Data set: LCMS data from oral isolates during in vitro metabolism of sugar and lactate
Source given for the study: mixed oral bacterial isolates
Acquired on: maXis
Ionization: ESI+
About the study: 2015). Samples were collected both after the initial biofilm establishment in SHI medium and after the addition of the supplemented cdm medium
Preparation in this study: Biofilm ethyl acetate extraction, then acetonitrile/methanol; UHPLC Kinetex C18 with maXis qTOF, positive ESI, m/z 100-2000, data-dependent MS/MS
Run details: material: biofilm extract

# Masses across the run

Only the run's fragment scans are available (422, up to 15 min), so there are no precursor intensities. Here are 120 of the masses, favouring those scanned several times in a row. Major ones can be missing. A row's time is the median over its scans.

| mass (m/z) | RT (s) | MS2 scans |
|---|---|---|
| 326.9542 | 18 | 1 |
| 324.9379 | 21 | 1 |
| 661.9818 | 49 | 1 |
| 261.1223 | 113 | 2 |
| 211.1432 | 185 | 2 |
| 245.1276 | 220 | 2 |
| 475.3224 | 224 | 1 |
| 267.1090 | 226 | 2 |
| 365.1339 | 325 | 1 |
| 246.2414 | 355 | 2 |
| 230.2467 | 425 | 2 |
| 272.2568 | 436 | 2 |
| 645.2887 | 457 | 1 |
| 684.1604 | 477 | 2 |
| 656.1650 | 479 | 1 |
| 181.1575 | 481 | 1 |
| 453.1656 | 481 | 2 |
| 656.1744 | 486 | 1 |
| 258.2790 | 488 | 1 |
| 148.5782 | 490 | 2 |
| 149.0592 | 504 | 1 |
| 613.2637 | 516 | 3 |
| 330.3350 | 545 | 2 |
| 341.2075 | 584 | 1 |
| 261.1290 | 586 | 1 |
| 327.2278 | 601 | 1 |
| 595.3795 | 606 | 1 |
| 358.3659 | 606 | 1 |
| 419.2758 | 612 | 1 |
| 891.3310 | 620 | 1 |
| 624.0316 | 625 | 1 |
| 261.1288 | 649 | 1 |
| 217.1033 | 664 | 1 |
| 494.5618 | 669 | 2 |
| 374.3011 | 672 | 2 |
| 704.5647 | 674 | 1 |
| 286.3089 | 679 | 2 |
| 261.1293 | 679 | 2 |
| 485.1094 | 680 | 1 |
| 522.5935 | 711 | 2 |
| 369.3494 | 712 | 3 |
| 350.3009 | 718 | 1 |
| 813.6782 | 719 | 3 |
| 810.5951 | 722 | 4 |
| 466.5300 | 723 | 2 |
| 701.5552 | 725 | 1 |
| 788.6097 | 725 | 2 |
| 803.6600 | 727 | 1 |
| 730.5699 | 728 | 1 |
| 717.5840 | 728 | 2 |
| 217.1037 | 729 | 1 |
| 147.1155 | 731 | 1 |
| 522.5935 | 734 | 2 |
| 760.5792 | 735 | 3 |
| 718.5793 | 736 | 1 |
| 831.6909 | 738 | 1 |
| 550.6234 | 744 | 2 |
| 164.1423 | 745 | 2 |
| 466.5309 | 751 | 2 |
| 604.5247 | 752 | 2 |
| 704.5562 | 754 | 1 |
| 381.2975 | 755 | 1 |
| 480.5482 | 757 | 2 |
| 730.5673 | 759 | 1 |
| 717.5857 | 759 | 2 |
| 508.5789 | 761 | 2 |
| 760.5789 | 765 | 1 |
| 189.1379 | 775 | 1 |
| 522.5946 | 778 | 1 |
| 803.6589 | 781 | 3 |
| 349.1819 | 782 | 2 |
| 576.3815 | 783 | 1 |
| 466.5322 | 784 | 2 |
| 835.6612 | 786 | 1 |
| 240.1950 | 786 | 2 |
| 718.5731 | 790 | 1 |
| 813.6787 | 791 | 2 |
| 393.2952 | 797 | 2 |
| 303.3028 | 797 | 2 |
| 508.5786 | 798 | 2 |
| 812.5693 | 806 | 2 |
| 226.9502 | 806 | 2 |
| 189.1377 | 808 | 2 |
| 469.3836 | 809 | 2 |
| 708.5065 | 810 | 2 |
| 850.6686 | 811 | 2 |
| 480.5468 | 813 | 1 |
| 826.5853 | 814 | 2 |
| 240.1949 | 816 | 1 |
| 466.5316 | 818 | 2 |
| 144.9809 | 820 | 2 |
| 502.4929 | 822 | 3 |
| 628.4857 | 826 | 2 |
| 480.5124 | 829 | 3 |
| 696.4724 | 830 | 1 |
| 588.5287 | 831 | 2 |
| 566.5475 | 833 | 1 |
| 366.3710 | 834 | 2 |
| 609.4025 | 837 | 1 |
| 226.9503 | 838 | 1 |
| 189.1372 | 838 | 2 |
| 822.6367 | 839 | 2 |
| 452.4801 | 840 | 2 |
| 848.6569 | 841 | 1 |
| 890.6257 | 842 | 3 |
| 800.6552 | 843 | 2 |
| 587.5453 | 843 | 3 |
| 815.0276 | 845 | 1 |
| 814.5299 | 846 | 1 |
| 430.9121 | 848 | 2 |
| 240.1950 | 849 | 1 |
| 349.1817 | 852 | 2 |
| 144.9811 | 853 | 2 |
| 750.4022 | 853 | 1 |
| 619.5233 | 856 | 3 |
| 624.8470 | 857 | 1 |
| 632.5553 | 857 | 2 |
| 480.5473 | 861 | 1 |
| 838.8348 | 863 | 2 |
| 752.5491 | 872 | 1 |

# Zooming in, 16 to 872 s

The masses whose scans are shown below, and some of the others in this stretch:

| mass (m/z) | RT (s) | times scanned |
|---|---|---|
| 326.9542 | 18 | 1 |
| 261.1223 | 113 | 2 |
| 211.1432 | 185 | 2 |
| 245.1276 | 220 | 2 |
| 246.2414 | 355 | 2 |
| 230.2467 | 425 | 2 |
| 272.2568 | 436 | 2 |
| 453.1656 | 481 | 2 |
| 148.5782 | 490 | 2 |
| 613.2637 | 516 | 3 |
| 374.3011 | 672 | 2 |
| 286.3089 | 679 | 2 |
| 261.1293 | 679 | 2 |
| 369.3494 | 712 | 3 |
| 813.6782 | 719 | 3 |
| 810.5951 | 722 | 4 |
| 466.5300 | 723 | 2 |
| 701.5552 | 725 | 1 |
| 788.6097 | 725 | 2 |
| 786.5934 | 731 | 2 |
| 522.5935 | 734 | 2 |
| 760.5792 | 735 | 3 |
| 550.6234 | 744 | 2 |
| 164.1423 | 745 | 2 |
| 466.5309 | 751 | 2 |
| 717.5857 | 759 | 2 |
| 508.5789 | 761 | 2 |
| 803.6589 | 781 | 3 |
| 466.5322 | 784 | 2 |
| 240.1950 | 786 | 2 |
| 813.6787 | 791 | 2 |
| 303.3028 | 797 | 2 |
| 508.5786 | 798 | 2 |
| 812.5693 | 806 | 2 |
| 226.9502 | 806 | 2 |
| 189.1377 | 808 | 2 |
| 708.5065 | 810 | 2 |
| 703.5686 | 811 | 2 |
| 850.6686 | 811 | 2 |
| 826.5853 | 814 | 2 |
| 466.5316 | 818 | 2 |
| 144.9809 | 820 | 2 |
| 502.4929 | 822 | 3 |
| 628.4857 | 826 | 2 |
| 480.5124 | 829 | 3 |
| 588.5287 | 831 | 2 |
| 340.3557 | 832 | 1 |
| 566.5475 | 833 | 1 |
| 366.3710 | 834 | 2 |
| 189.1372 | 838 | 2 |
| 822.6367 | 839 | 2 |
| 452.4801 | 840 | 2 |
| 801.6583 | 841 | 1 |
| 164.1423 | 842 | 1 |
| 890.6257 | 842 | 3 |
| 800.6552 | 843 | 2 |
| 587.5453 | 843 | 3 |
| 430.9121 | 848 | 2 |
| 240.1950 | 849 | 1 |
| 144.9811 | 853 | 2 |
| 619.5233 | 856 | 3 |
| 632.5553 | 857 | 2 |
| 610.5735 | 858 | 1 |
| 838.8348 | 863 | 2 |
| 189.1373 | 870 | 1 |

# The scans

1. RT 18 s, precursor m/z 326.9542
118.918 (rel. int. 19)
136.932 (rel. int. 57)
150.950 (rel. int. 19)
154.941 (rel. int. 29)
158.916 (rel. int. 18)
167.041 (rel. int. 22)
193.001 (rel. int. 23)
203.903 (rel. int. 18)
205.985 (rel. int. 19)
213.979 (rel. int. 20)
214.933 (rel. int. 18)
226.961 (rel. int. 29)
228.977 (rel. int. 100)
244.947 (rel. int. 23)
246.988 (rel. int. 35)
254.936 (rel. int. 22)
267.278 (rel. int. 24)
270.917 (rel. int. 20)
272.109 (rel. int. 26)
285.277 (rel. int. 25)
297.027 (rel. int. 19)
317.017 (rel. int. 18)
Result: Precursor loses HPO3 to 246.988, H3PO4 to 228.977.

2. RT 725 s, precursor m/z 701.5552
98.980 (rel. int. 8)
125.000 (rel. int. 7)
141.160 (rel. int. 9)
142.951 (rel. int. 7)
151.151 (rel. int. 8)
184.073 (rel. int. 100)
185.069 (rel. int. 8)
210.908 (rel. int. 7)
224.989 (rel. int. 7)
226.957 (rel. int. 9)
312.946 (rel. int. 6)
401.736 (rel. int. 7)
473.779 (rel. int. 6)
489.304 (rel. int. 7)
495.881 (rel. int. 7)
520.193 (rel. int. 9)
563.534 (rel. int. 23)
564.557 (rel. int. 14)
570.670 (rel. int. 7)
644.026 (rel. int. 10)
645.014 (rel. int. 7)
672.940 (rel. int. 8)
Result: A weak lead: SM 34:2;O2, C39H77N2O6P, [M+H]+. This scan alone may not settle the call.
Peak formulas, by exact mass: 142.951 C4O4P+; 184.073 C5H15NO4P+; 489.304 C24H46N2O6P+

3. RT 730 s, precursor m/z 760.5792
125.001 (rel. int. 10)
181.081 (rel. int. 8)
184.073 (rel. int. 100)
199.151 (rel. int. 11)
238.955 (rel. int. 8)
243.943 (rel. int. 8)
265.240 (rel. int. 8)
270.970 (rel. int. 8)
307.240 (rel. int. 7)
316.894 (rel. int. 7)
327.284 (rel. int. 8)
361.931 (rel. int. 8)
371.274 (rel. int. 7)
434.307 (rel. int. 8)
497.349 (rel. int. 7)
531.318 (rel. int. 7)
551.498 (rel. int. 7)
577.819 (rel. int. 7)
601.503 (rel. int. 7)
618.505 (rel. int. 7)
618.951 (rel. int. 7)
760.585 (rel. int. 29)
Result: Best ion formula, uncertain: C42H83NO8P+. This scan alone may not settle the call.
Peak formulas, by exact mass: 125.001 C2H6O4P+; 760.585 precursor

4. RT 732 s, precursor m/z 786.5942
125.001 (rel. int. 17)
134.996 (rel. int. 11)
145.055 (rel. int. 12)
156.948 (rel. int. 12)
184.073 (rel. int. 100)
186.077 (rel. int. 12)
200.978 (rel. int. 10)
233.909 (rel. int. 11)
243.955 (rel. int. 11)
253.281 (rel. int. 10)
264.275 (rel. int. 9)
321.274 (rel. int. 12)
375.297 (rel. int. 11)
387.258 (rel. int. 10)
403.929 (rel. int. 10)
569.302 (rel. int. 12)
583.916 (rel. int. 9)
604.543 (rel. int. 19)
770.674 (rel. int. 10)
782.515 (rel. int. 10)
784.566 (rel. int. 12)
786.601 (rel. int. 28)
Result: Best ion formula, uncertain: C44H85NO8P+. Likely class: Glycerophospholipids. This scan alone may not settle the call.
Peak formulas, by exact mass: 125.001 C2H6O4P+; 200.978 C3H6O8P+; 786.601 precursor

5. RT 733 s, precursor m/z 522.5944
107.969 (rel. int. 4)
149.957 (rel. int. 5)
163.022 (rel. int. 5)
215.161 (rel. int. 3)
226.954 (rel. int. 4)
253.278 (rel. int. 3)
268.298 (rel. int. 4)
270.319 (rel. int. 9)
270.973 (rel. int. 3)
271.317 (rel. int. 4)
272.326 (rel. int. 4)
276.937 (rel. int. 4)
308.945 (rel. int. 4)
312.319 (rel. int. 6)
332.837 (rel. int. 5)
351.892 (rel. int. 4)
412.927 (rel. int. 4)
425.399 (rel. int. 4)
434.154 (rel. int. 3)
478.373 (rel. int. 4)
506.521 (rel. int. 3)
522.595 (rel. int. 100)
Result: Best ion formula, uncertain: C36H76N+. This scan alone may not settle the call.

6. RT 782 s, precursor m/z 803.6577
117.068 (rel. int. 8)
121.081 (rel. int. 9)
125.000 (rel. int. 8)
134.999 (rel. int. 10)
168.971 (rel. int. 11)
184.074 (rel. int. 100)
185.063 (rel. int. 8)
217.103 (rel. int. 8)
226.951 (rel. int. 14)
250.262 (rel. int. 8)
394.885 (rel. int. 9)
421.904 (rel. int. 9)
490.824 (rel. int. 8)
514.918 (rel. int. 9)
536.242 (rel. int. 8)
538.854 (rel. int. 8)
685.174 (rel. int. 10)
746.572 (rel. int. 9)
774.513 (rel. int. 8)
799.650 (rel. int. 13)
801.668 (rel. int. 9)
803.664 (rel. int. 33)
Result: Best ion formula, uncertain: C45H92N2O7P+. This scan alone may not settle the call.
Peak formulas, by exact mass: 117.068 C9H9+; 217.103 C17H13+; 803.664 precursor

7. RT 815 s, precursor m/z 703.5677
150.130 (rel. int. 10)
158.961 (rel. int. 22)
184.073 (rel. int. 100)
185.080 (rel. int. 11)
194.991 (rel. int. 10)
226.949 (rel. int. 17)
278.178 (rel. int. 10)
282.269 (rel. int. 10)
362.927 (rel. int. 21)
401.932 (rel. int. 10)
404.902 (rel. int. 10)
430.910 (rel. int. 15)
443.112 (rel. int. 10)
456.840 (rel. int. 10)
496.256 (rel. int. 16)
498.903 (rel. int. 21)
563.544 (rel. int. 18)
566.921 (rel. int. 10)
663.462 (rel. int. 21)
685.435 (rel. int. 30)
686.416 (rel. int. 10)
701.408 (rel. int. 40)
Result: Best ion formula, uncertain: C39H78N2O6P+. The selected precursor is its M+2 isotope peak.

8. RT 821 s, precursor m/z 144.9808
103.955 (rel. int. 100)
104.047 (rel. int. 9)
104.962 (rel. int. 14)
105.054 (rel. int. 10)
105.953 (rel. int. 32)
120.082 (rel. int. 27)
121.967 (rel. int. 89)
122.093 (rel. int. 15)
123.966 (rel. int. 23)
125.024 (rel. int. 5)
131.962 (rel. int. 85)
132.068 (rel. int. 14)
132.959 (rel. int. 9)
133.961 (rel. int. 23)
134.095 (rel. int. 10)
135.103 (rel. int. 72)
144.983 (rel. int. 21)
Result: Likely inorganic or metal-containing ion.

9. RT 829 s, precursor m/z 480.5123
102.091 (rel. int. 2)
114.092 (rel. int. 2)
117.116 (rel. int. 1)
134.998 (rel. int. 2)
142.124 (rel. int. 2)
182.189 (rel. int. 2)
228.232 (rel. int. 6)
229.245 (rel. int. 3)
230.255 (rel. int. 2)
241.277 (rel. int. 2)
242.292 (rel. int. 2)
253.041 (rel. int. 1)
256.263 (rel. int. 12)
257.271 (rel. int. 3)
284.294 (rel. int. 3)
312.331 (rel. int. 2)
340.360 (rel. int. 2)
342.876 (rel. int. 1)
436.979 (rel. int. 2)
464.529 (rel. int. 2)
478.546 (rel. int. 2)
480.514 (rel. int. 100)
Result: Best ion formula, uncertain: C32H66NO+. This scan alone may not settle the call.
Peak formulas, by exact mass: 102.091 C5H12NO+; 114.092 C6H12NO+; 142.124 C8H16NO+; 182.189 C12H24N+; 228.232 C14H30NO+; 256.263 C16H34NO+; 284.294 C18H38NO+ loss of C14H28; 340.360 C22H46NO+ loss of C10H20; 480.514 precursor
Structure candidates for C32H65NO [M+H]+, most likely first: 0.27 N-hexadecylhexadecanamide, CCCCCCCCCCCCCCCCNC(=O)CCCCCCCCCCCCCCC; 0.10 N-octadecyltetradecanamide, CCCCCCCCCCCCCCCCCCNC(=O)CCCCCCCCCCCCC; 0.63 other

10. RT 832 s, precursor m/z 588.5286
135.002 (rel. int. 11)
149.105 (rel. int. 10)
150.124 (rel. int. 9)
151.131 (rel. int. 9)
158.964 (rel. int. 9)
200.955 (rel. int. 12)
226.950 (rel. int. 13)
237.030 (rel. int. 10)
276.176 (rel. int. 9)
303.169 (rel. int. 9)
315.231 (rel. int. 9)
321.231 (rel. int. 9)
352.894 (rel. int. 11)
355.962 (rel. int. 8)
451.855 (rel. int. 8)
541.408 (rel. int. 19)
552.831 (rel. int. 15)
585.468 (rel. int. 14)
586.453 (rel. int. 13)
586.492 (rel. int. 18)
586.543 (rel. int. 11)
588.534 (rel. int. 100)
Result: Best ion formula, uncertain: C36H71NNaO3+. This ion alone may not settle the call. Some main peaks are unassigned, so the spectrum may be mixed.

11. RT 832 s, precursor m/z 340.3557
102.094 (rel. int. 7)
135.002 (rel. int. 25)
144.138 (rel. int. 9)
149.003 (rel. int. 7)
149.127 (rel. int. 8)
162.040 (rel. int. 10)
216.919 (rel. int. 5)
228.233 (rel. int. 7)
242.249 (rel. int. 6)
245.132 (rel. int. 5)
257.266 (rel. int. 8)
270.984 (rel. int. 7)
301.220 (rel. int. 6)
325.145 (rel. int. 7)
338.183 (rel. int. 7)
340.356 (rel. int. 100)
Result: Best ion formula, uncertain: C22H46NO+. This scan alone may not settle the call.

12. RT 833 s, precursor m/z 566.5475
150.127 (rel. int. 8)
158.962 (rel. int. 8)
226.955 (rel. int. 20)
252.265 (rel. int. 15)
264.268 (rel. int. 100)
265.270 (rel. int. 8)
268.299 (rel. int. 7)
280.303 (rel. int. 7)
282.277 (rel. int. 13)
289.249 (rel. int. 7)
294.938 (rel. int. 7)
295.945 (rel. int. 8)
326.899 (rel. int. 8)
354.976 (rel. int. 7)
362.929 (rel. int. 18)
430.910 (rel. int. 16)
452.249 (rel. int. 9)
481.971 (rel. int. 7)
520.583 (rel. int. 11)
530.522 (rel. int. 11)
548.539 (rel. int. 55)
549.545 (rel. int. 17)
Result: Best ion formula, uncertain: C36H72NO3+.
Peak formulas, by exact mass: 150.127 C10H16N+; 264.268 C18H34N+; 268.299 C18H38N+; 280.303 C19H38N+; 282.277 C18H36NO+; 289.249 C20H33O+; 530.522 C36H68NO+ loss of 2 H2O; 548.539 C36H70NO2+ loss of H2O

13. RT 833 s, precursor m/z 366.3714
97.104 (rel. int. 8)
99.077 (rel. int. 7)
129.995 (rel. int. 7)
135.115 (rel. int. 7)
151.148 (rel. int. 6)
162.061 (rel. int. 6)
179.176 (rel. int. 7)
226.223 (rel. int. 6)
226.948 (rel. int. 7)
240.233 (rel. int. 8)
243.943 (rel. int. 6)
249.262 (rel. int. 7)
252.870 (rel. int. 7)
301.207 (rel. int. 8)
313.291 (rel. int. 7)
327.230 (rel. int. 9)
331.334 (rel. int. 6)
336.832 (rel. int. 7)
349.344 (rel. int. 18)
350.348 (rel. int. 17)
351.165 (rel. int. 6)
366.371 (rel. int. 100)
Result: Best ion formula, uncertain: C24H48NO+. This scan alone may not settle the call.

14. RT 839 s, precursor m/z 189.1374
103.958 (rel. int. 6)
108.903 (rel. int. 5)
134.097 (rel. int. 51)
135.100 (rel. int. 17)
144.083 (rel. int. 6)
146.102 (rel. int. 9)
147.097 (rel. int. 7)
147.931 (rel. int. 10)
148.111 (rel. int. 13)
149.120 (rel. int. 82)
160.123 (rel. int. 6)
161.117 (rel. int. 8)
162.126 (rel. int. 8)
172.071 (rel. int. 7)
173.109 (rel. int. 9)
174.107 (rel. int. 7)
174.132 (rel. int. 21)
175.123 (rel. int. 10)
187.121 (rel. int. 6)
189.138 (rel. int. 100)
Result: Composition C12H17N2+; not identified further. This scan alone may not settle the call.
Peak formulas, by exact mass: 134.097 C9H12N+ loss of C3H5N; 148.111 C10H14N+ loss of C2H3N; 162.126 C11H16N+ loss of HCN; 173.109 C11H13N2+ loss of CH4; 175.123 C11H15N2+ loss of CH2; 189.138 precursor

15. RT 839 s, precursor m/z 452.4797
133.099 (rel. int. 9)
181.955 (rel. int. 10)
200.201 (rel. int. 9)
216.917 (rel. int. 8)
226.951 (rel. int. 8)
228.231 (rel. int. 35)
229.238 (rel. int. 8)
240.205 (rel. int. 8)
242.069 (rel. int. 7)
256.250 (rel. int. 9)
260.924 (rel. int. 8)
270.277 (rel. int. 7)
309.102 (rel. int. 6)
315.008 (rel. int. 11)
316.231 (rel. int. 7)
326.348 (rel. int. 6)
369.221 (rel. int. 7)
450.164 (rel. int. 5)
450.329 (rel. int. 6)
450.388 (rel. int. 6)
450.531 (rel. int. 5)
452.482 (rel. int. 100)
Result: Tentative formulas, best first: C30H62NO+ 0.12.

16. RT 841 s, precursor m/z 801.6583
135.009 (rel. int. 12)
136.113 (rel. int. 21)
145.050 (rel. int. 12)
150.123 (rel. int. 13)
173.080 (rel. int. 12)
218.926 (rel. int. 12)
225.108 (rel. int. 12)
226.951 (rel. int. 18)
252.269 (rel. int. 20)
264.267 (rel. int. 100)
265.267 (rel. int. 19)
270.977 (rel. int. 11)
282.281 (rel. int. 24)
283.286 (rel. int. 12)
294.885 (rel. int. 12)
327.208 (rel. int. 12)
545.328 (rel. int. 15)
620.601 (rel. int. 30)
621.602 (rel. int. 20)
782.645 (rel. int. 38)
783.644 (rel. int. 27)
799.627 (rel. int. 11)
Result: Precursor loses H2O to 783.644. Low-mass fragments fit 136.113 C9H14N+.

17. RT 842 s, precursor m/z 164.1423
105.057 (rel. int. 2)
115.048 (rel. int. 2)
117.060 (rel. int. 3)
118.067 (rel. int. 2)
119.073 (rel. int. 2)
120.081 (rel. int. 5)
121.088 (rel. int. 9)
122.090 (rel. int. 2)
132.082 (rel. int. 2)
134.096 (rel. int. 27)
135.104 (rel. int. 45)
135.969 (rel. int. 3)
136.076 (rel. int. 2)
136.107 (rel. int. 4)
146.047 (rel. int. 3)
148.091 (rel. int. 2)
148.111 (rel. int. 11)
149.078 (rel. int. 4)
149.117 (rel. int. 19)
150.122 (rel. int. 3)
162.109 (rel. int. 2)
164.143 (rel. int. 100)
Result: Likely formula C11H17N ([M+H]+, ion C11H18N+). This scan alone may not settle the call.
Peak formulas, by exact mass: 120.081 C8H10N+ loss of C3H8; 134.096 C9H12N+ loss of C2H6; 148.111 C10H14N+ loss of CH4; 164.143 precursor

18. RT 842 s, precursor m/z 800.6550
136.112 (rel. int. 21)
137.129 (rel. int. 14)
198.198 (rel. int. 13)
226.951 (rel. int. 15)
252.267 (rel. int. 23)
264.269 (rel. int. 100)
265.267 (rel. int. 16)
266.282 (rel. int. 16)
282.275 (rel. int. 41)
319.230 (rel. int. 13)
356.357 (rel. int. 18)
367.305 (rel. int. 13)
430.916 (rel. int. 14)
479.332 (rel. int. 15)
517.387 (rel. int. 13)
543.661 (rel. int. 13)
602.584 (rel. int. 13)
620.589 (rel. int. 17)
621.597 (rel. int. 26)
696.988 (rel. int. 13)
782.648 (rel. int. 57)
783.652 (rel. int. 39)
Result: A weak lead: HexCer 40:1;O3, C46H89NO9, [M+H]+. This scan alone may not settle the call.
Peak formulas, by exact mass: 136.112 C9H14N+; 252.267 C17H34N+; 264.269 C18H34N+; 266.282 C18H36N+; 602.584 C40H76NO2+ loss of C6H14O7; 621.597 C44H77O+; 782.648 C46H88NO8+ loss of H2O

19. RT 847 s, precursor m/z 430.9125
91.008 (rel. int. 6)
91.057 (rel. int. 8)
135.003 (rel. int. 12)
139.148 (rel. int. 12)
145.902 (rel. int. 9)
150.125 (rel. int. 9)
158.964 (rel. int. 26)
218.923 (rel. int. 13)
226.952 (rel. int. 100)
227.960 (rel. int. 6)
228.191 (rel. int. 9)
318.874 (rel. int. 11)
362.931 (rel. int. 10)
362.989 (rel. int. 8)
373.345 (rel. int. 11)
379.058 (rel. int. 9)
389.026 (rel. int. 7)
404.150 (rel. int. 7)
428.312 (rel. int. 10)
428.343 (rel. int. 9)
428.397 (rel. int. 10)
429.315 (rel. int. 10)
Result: Likely salt cluster ion. This scan alone may not settle the call.

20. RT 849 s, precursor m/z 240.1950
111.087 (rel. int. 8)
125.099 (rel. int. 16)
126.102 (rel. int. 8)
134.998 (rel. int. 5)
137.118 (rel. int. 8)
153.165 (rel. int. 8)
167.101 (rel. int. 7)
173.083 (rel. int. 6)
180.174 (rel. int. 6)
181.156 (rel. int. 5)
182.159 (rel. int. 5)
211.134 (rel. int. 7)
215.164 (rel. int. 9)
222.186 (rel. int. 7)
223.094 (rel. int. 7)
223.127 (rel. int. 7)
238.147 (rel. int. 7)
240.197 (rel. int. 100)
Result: Best ion formula, uncertain: C14H26NO2+. This scan alone may not settle the call.

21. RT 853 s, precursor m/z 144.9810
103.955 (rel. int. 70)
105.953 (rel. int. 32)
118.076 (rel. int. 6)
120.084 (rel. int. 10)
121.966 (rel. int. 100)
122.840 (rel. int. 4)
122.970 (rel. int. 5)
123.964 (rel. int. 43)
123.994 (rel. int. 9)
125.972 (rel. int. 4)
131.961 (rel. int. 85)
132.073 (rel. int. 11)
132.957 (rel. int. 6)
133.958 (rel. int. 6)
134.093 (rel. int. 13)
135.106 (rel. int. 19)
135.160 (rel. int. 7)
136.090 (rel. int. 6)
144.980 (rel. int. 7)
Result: Likely inorganic or metal-containing ion.

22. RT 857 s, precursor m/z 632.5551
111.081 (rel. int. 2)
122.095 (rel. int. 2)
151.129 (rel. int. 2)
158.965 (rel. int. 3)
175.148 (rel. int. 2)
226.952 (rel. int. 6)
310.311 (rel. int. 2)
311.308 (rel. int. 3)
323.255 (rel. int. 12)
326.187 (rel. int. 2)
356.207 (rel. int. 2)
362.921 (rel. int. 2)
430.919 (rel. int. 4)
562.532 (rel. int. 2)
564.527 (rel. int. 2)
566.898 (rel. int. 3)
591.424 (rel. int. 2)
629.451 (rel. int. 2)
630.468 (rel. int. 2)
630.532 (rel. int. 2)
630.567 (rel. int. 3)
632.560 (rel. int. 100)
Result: Best ion formula, uncertain: C38H75NNaO4+. This ion alone may not settle the call.

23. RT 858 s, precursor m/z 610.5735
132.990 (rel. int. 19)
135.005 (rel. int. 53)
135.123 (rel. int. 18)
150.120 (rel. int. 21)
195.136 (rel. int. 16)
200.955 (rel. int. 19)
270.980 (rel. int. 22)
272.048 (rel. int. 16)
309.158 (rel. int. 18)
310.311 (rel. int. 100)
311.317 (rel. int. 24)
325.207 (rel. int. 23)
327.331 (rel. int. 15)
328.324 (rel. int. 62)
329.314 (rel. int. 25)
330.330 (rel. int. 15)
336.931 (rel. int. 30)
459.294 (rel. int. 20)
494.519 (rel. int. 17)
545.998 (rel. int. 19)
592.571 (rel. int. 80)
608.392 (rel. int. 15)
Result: Best ion formula, uncertain: C38H76NO4+. This scan alone may not settle the call. Some main peaks are unassigned, so the spectrum may be mixed.

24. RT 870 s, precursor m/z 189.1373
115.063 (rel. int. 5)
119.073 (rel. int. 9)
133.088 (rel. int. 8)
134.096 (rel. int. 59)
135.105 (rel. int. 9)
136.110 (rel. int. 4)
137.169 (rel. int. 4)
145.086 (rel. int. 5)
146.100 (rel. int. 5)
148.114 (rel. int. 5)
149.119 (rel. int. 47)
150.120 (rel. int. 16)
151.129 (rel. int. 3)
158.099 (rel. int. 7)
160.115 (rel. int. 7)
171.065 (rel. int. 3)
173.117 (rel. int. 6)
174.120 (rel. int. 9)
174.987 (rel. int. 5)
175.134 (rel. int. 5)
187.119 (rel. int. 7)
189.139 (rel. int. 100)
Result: Composition C12H17N2+; not identified further. This scan alone may not settle the call.
Peak formulas, by exact mass: 134.096 C9H12N+ loss of C3H5N; 189.139 precursor

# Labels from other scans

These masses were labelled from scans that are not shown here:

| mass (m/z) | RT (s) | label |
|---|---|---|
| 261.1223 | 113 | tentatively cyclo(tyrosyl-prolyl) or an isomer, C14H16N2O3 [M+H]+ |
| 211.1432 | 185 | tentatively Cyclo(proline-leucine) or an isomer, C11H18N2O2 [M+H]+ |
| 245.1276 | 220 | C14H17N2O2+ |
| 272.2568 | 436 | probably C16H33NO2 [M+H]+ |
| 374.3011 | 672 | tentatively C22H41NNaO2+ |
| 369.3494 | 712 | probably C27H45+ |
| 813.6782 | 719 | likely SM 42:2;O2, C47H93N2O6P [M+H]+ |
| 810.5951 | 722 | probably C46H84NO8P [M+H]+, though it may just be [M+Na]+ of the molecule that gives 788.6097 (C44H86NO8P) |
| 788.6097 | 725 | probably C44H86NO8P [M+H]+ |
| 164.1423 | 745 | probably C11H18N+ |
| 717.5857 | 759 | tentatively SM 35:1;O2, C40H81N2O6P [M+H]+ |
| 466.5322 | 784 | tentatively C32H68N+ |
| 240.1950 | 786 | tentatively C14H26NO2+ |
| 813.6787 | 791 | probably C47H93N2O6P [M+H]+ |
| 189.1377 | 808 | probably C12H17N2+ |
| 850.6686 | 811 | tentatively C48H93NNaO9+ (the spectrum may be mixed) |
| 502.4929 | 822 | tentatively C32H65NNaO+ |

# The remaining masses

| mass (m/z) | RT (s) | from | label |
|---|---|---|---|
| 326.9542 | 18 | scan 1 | unknown |
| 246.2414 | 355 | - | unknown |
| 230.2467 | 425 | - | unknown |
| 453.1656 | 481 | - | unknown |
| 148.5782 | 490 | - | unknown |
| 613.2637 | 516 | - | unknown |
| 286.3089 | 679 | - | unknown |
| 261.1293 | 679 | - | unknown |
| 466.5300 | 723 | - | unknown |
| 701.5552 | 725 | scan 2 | tentatively SM 34:2;O2, C39H77N2O6P [M+H]+ |
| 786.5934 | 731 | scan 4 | tentatively C44H85NO8P+ |
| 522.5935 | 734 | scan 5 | tentatively C36H76N+ |
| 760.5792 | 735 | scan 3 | tentatively C42H83NO8P+ |
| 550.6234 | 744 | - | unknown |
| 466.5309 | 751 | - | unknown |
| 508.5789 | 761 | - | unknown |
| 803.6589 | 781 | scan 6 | tentatively C45H92N2O7P+ |
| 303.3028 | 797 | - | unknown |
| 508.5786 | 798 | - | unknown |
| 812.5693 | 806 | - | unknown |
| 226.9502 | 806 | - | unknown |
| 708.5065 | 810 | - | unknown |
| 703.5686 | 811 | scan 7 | perhaps an isotope peak of C39H78N2O6P+ |
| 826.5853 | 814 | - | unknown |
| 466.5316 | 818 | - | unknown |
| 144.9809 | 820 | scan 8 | probably an inorganic or metal-containing ion |
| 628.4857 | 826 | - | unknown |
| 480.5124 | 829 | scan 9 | tentatively C32H66NO+ |
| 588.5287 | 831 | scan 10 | tentatively C36H71NNaO3+ (the spectrum may be mixed) |
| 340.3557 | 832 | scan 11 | tentatively C22H46NO+ |
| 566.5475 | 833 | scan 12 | tentatively C36H72NO3+ |
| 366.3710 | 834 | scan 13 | tentatively C24H48NO+ |
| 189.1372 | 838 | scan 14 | probably C12H17N2+ |
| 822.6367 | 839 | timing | probably [M+Na]+ of the molecule that gives 800.6552 (tentatively HexCer 40:1;O3) |
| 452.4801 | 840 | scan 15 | unknown |
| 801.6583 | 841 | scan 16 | unknown |
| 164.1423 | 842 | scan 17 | probably C11H17N [M+H]+ |
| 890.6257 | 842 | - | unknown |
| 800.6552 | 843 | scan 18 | tentatively HexCer 40:1;O3, C46H89NO9 [M+H]+ |
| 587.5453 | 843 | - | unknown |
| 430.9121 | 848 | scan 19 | probably a salt cluster ion |
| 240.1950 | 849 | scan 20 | tentatively C14H26NO2+ |
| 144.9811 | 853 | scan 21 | probably an inorganic or metal-containing ion |
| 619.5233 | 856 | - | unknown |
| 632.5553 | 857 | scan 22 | tentatively C38H75NNaO4+ |
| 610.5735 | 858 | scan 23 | tentatively C38H76NO4+ (the spectrum may be mixed) |
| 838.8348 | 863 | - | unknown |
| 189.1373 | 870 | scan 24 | probably C12H17N2+ |

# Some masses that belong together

- At 843 s, 2 masses probably come from one molecule, tentatively HexCer 40:1;O3 (C46H89NO9): 800.6552 [M+H]+ and 822.6367 [M+Na]+.